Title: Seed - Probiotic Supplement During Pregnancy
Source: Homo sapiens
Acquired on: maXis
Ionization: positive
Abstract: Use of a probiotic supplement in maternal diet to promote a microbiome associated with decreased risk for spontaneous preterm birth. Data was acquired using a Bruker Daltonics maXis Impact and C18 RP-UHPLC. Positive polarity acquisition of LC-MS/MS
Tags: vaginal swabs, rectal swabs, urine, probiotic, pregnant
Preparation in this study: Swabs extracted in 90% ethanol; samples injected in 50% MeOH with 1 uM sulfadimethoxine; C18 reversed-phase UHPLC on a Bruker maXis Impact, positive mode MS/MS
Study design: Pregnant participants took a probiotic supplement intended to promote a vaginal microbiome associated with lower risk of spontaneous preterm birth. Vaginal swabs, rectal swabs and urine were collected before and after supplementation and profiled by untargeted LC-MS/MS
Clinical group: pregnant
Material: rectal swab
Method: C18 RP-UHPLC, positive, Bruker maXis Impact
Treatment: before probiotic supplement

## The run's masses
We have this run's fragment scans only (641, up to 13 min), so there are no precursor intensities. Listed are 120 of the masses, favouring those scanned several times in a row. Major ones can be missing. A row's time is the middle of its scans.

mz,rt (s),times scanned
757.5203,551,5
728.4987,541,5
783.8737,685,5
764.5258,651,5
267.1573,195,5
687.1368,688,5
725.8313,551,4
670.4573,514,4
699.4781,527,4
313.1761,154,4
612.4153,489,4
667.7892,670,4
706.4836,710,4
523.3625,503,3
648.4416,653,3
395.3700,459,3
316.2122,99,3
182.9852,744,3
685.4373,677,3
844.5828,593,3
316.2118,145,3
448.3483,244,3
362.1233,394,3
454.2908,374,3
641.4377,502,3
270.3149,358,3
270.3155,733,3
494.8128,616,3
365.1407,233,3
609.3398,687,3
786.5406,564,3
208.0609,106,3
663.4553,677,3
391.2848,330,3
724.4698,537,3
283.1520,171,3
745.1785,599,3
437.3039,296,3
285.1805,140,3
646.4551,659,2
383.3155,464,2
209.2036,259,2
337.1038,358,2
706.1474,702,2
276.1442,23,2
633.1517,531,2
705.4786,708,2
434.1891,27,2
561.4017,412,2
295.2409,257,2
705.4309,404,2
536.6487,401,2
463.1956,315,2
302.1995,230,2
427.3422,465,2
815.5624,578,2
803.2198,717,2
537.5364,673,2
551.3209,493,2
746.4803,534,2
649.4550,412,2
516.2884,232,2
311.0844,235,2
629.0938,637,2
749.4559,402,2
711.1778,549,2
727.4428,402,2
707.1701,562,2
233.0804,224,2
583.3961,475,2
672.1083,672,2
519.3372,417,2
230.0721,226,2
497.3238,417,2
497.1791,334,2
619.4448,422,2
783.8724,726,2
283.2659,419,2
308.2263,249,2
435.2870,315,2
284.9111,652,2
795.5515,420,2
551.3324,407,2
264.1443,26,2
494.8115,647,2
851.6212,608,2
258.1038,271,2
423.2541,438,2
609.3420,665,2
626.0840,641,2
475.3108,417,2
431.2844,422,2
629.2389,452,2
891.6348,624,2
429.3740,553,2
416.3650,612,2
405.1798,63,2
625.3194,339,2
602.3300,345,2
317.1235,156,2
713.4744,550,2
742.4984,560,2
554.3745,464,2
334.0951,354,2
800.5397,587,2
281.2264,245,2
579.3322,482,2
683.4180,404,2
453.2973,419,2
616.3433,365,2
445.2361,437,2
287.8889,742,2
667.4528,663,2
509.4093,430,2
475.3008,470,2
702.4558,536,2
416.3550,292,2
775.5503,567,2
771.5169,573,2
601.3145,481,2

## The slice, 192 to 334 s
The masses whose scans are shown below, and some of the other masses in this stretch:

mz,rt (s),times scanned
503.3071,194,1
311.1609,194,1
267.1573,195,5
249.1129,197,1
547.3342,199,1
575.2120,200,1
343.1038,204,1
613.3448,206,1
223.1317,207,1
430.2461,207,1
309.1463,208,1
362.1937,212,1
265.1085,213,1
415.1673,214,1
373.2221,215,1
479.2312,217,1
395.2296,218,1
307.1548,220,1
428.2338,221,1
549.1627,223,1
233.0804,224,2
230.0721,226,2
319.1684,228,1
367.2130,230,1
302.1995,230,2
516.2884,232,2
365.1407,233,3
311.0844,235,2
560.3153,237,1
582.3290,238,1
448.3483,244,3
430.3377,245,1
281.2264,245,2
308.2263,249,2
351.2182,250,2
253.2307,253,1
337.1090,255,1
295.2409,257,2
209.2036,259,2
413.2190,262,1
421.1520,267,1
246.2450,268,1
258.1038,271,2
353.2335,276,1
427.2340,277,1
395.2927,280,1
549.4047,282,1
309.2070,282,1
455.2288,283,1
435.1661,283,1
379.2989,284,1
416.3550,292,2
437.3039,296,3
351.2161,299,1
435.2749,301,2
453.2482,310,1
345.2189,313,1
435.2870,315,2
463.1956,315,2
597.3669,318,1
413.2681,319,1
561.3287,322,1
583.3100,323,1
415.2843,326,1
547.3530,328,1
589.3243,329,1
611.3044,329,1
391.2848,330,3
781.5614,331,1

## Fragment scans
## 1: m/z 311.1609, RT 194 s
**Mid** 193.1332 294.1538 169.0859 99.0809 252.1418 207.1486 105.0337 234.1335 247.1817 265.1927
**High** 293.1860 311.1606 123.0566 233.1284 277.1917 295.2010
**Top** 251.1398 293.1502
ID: The ion is C15H23N2O5+.
Assigned peaks:
99.0809 C6H11O+
105.0337 C7H5O+
169.0859 C9H13O3+
193.1332 C11H17N2O+
207.1486 C12H19N2O+
233.1284 C13H17N2O2+
251.1398 C13H19N2O3+
293.1502 C15H21N2O4+
311.1606 precursor

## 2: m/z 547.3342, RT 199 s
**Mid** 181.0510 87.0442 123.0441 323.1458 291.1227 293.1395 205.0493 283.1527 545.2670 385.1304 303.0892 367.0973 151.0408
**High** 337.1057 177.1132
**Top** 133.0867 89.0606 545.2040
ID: Likely dodecaethylene glycol, OCCOCCOCCOCCOCCOCCOCCOCCOCCOCCOCCOCCO (C24H50O13, [M+H]+). Class: Organooxygen compounds.
Assigned peaks:
87.0442 C4H7O2+
89.0606 C4H9O2+ from *CCOCCO
123.0441 C7H7O2+
133.0867 C6H13O3+ from *CCOCCOCCO
177.1132 C8H17O4+ from *CCOCCOCCOCCO
181.0510 C9H9O4+
205.0493 C11H9O4+
283.1527 C15H23O5+
291.1227 C16H19O5+
293.1395 C16H21O5+
Possible structures for C24H50O13 [M+H]+ (probability):
dodecaethylene glycol, OCCOCCOCCOCCOCCOCCOCCOCCOCCOCCOCCOCCO (0.74)
something else (0.26)

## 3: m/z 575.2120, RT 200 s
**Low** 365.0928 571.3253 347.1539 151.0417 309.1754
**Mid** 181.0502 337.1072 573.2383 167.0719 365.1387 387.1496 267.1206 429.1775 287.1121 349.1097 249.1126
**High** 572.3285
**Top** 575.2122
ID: Tentative composition C27H36NaO12+. This scan alone may not settle the call.

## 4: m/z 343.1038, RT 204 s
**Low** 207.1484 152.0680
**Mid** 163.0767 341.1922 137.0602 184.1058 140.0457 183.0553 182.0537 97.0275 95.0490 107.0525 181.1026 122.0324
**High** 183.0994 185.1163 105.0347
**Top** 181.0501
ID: Tentative composition C15H19O9+.
Assigned peaks:
95.0490 C6H7O+
97.0275 C5H5O2+
105.0347 C7H5O+
137.0602 C8H9O2+
181.0501 C9H9O4+

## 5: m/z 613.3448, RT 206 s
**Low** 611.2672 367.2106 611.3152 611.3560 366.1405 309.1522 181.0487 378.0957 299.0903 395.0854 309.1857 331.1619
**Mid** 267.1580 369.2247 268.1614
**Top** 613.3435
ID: Tentative composition C26H54NaO14+. Another ion of the same compound would help confirm this.

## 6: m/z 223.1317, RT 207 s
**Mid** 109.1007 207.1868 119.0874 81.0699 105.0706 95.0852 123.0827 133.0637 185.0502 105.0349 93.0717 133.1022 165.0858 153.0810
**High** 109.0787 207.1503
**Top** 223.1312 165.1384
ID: By mass alone: 165.1384 C10H17N2+, 109.1007 C8H13+, 105.0706 C8H9+, 95.0852 C7H11+, 81.0699 C6H9+. No formula scored well. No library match.

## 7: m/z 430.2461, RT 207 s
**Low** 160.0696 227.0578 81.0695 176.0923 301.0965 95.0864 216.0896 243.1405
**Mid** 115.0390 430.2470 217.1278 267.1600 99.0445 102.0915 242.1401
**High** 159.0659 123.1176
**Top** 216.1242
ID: Likely COC(=O)CCC(=O)OCCN1C(C)(C)CC(OC(=O)CCC(=O)OC)CC1(C)C (C21H35NO8, [M+H]+).
Assigned peaks:
99.0445 C5H7O2+
102.0915 C5H12NO+
115.0390 C5H7O3+ from *C(=O)CCC(=O)OC
123.1176 C9H15+
159.0659 C7H11O4+ from *CCOC(=O)CCC(=O)OC
216.1242 C10H18NO4+
242.1401 C12H20NO4+
267.1600 C15H23O4+
430.2470 precursor
Possible structures for C21H35NO8 [M+H]+ (probability):
COC(=O)CCC(=O)OCCN1C(C)(C)CC(OC(=O)CCC(=O)OC)CC1(C)C (0.77)
something else (0.23)

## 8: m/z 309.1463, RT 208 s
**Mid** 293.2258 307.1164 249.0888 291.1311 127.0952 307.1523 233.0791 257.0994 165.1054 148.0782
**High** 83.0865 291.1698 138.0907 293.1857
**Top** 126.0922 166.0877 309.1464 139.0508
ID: Likely formula C15H20N2O5 ([M+H]+, ion C15H21N2O5+). This scan alone may not settle the call.
Assigned peaks:
83.0865 C6H11+
126.0922 C7H12NO+
138.0907 C8H12NO+
139.0508 C6H7N2O2+
249.0888 C12H13N2O4+
309.1464 precursor

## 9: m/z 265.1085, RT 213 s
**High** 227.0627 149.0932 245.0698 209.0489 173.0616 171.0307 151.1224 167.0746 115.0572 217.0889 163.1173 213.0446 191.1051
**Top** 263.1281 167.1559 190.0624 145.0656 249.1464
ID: The ion is C14H17O5+. This scan alone may not settle the call.

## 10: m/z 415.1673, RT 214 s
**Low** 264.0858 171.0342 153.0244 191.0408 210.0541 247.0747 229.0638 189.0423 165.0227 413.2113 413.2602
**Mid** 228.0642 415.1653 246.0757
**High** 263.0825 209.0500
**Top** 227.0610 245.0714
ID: Candidate ion formulas, none certain: C22H27N2O4S+ 0.12. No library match.

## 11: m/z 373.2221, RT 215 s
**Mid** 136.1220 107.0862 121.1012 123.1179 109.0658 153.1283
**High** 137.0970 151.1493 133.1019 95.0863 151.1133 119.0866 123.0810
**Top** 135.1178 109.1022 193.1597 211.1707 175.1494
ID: Likely formula C19H32O7 ([M+H]+, ion C19H33O7+). Class: Fatty Acyls.
Assigned peaks:
95.0863 C7H11+
107.0862 C8H11+
109.0658 C7H9O+
109.1022 C8H13+
119.0866 C9H11+
121.1012 C9H13+
123.0810 C8H11O+
123.1179 C9H15+
133.1019 C10H13+
135.1178 C10H15+
137.0970 C9H13O+
151.1493 C11H19+
153.1283 C10H17O+
175.1494 C13H19+
193.1597 C13H21O+
211.1707 C13H23O2+
Possible structures for C19H32O7 [M+H]+ (probability):
CC1=CC(=O)CC(C)(C)C1CCC(C)OC1OC(CO)C(O)C(O)C1O (0.12)
something else (0.88)

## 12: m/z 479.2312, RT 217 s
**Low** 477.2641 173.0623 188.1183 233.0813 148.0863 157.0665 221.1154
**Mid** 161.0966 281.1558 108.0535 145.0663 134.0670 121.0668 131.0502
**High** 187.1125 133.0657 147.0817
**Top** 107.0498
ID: Tentatively OCC1OC(OC(CCc2ccc(O)cc2)CC(O)CCc2ccc(O)cc2)C(O)C(O)C1O or a related isomer (C25H34O9, [M+H]+).
Assigned peaks:
107.0498 C7H7O+
131.0502 C9H7O+
133.0657 C9H9O+
147.0817 C10H11O+
161.0966 C11H13O+
187.1125 C13H15O+
281.1558 C19H21O2+

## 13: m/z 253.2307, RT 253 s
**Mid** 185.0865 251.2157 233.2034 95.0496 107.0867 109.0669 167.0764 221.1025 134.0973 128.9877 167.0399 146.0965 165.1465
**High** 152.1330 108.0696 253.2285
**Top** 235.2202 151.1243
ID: Mass differences fit H2O to 235.2202. By mass alone: 151.1243 C9H15N2+. No formula scored well. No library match.

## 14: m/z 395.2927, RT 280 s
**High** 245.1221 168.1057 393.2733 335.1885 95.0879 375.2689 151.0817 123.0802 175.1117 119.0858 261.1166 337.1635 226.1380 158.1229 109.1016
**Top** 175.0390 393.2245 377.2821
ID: Mass differences fit H2O to 377.2821. By mass alone: 119.0858 C9H11+, 109.1016 C8H13+. No formula scored well. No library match.

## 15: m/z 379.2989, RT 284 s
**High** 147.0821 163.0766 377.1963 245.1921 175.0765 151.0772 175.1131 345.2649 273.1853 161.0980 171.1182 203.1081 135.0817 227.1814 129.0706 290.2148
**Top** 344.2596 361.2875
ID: Tentative composition C22H39N2O3+.
Assigned peaks:
129.0706 C10H9+
135.0817 C9H11O+
163.0766 C10H11O2+
171.1182 C13H15+
175.0765 C11H11O2+
175.1131 C12H15O+
203.1081 C13H15O2+
344.2596 C22H34NO2+
361.2875 C22H37N2O2+

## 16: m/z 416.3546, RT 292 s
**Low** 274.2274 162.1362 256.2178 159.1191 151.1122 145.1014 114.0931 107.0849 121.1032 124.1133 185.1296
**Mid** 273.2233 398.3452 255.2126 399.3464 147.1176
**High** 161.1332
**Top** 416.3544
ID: The ion is C27H46NO2+.
Assigned peaks:
107.0849 C8H11+
124.1133 C8H14N+
145.1014 C11H13+
147.1176 C11H15+
151.1122 C10H15O+
161.1332 C12H17+
255.2126 C19H27+
273.2233 C19H29O+
416.3544 precursor

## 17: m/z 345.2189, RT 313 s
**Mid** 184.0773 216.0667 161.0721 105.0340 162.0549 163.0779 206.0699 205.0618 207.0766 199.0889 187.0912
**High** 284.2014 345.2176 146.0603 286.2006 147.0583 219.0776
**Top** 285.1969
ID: Likely formula C20H28N2O3 ([M+H]+, ion C20H29N2O3+).
Assigned peaks:
105.0340 C7H5O+
146.0603 C9H8NO+
161.0721 C9H9N2O+
162.0549 C9H8NO2+
205.0618 C10H9N2O3+
207.0766 C10H11N2O3+
216.0667 C12H10NO3+
219.0776 C11H11N2O3+
284.2014 C19H26NO+
285.1969 C18H25N2O+
345.2176 precursor

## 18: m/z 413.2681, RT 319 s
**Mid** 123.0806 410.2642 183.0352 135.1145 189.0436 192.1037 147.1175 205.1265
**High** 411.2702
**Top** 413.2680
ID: The ion is C24H38NaO4+. Another ion of the same compound would help confirm this.

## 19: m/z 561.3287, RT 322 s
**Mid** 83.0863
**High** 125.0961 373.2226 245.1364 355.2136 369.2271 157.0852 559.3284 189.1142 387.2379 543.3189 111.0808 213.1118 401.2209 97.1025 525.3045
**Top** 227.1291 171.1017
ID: Tentative composition C28H49O11+.
Assigned peaks:
83.0863 C6H11+
111.0808 C7H11O+
125.0961 C8H13O+
157.0852 C8H13O3+
171.1017 C9H15O3+
213.1118 C11H17O4+
227.1291 C12H19O4+
355.2136 C19H31O6+
369.2271 C20H33O6+
373.2226 C19H33O7+
387.2379 C20H35O7+
525.3045 C28H45O9+
543.3189 C28H47O10+

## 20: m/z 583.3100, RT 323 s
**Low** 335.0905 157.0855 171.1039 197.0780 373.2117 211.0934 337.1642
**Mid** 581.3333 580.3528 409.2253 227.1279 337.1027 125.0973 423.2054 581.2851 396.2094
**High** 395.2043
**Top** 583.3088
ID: Tentative composition C28H48NaO11+.
Assigned peaks:
125.0973 C8H13O+
157.0855 C8H13O3+
197.0780 C8H14NaO4+
211.0934 C9H16NaO4+
227.1279 C12H19O4+
409.2253 C22H33O7+
583.3088 precursor

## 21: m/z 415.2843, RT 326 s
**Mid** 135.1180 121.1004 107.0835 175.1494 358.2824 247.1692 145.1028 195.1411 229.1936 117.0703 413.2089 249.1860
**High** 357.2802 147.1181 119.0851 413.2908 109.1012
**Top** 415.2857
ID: Tentatively Deoxycholic acid, CC(CCC(=O)O)C1CCC2C3CCC4CC(O)CCC4(C)C3CC(O)C12C or a related isomer (C24H40O4, [M+Na]+).
Assigned peaks:
109.1012 C8H13+
117.0703 C9H9+
119.0851 C9H11+
121.1004 C9H13+
135.1180 C10H15+
147.1181 C11H15+
175.1494 C13H19+
247.1692 C16H23O2+
249.1860 C16H25O2+
357.2802 C24H37O2+
415.2857 precursor
Possible structures for C24H40O4 [M+Na]+ (probability):
Deoxycholic acid, CC(CCC(=O)O)C1CCC2C3CCC4CC(O)CCC4(C)C3CC(O)C12C (0.11)
something else (0.89)

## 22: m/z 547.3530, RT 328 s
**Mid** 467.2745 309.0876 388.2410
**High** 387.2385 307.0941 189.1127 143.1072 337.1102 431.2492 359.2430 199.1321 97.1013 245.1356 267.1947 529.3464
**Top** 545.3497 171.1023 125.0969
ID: By mass alone: 125.0969 C8H13O+, 97.1013 C7H13+. No formula scored well. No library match.

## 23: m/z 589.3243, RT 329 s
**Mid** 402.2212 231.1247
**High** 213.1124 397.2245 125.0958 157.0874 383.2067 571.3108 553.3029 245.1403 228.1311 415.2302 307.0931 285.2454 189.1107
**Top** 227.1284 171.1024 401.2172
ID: Tentative composition C29H49O12+.
Assigned peaks:
125.0958 C8H13O+
171.1024 C9H15O3+
213.1124 C11H17O4+
227.1284 C12H19O4+
245.1403 C12H21O5+
383.2067 C20H31O7+
397.2245 C21H33O7+
401.2172 C20H33O8+
415.2302 C21H35O8+
553.3029 C29H45O10+
571.3108 C29H47O11+

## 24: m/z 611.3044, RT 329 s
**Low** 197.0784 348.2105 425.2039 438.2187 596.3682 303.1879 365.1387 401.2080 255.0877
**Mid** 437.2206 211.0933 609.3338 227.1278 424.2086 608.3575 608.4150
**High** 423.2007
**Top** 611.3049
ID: Tentative composition C29H48NaO12+.
Assigned peaks:
197.0784 C8H14NaO4+
211.0933 C9H16NaO4+
227.1278 C12H19O4+
255.0877 C12H15O6+
437.2206 C23H33O8+
611.3049 precursor

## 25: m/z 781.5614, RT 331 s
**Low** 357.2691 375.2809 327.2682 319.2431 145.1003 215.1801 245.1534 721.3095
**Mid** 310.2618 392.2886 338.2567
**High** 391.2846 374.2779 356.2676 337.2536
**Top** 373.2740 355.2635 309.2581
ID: The ion is C48H77O8+. Class: Steroids and steroid derivatives.
Assigned peaks:
309.2581 C23H33+
337.2536 C24H33O+
355.2635 C24H35O2+
373.2740 C24H37O3+
391.2846 C24H39O4+

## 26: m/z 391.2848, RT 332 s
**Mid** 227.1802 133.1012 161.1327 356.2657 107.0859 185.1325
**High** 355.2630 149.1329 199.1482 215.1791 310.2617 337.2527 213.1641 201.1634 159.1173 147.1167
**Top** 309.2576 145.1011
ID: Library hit: 12-Ketolithocholic acid; C24H38O4; [M+H]+; OC1CCC2(C)C(CCC3C2CC(=O)C2(C)C(C(C)CCC(=O)O)CCC32)C1.
Assigned peaks:
107.0859 C8H11+
133.1012 C10H13+
145.1011 C11H13+
147.1167 C11H15+
149.1329 C11H17+
159.1173 C12H15+
161.1327 C12H17+
185.1325 C14H17+
199.1482 C15H19+
201.1634 C15H21+
213.1641 C16H21+
215.1791 C16H23+
227.1802 C17H23+
309.2576 C23H33+
337.2527 C24H33O+
355.2630 C24H35O2+

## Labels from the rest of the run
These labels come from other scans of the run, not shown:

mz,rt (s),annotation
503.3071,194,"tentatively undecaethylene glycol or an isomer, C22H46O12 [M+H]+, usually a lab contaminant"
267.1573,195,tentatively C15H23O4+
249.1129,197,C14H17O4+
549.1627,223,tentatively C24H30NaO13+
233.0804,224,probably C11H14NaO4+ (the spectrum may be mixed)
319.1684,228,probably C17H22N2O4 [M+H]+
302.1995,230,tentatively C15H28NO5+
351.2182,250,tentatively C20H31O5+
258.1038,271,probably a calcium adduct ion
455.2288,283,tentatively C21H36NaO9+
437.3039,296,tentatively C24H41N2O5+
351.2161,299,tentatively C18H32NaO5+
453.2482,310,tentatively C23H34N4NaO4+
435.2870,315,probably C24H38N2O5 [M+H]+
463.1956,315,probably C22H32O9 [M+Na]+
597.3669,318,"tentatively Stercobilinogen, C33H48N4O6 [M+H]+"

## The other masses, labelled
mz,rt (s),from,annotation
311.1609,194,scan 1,C15H23N2O5+
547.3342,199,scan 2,"likely dodecaethylene glycol, C24H50O13 [M+H]+, usually a lab contaminant"
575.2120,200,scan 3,tentatively C27H36NaO12+
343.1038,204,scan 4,tentatively C15H19O9+
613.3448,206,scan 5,tentatively C26H54NaO14+
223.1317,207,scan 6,unknown
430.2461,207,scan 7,"likely COC(=O)CCC(=O)OCCN1C(C)(C)CC(OC(=O)CCC(=O)OC)CC1(C)C, C21H35NO8 [M+H]+, usually a lab contaminant"
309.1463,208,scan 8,probably C15H20N2O5 [M+H]+
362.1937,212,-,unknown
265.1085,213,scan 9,probably C14H17O5+
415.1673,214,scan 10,unknown
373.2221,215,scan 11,probably C19H32O7 [M+H]+
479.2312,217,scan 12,"tentatively OCC1OC(OC(CCc2ccc(O)cc2)CC(O)CCc2ccc(O)cc2)C(O)C(O)C1O or an isomer, C25H34O9 [M+H]+"
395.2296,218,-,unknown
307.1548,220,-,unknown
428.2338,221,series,"likely an ethoxylated polymer, one of a series with steps of C2H4O"
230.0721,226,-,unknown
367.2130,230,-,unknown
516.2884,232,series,"likely an ethoxylated polymer, one of a series with steps of C2H4O"
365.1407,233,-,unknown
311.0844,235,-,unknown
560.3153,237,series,"likely an ethoxylated polymer, one of a series with steps of C2H4O"
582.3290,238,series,"likely an ethoxylated polymer, one of a series with steps of C2H4O"
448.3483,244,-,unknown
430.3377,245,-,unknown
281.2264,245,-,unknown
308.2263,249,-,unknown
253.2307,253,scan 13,unknown
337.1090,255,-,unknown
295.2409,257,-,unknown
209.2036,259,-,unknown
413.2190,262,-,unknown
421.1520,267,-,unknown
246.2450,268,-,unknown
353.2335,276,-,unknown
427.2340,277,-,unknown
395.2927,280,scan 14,unknown
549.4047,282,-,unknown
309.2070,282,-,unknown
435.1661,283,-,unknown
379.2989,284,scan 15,tentatively C22H39N2O3+
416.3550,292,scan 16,C27H46NO2+
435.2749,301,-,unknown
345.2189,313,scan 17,probably C20H28N2O3 [M+H]+
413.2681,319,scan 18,probably C24H38NaO4+
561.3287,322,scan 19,tentatively C28H49O11+
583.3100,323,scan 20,tentatively C28H48NaO11+
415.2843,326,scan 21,"tentatively Deoxycholic acid or an isomer, C24H40O4 [M+Na]+"
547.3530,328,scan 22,unknown
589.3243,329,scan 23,tentatively C29H49O12+
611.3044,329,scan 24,tentatively C29H48NaO12+
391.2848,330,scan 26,"putatively 12-Ketolithocholic acid, C24H38O4 [M+H]+"
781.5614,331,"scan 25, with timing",probably [2M+H]+ of the molecule that gives 391.2848 (putatively 12-Ketolithocholic acid)

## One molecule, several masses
- At 330 s, 2 masses probably come from one molecule, putatively 12-Ketolithocholic acid (C24H38O4): 391.2848 [M+H]+ and 781.5614 [2M+H]+.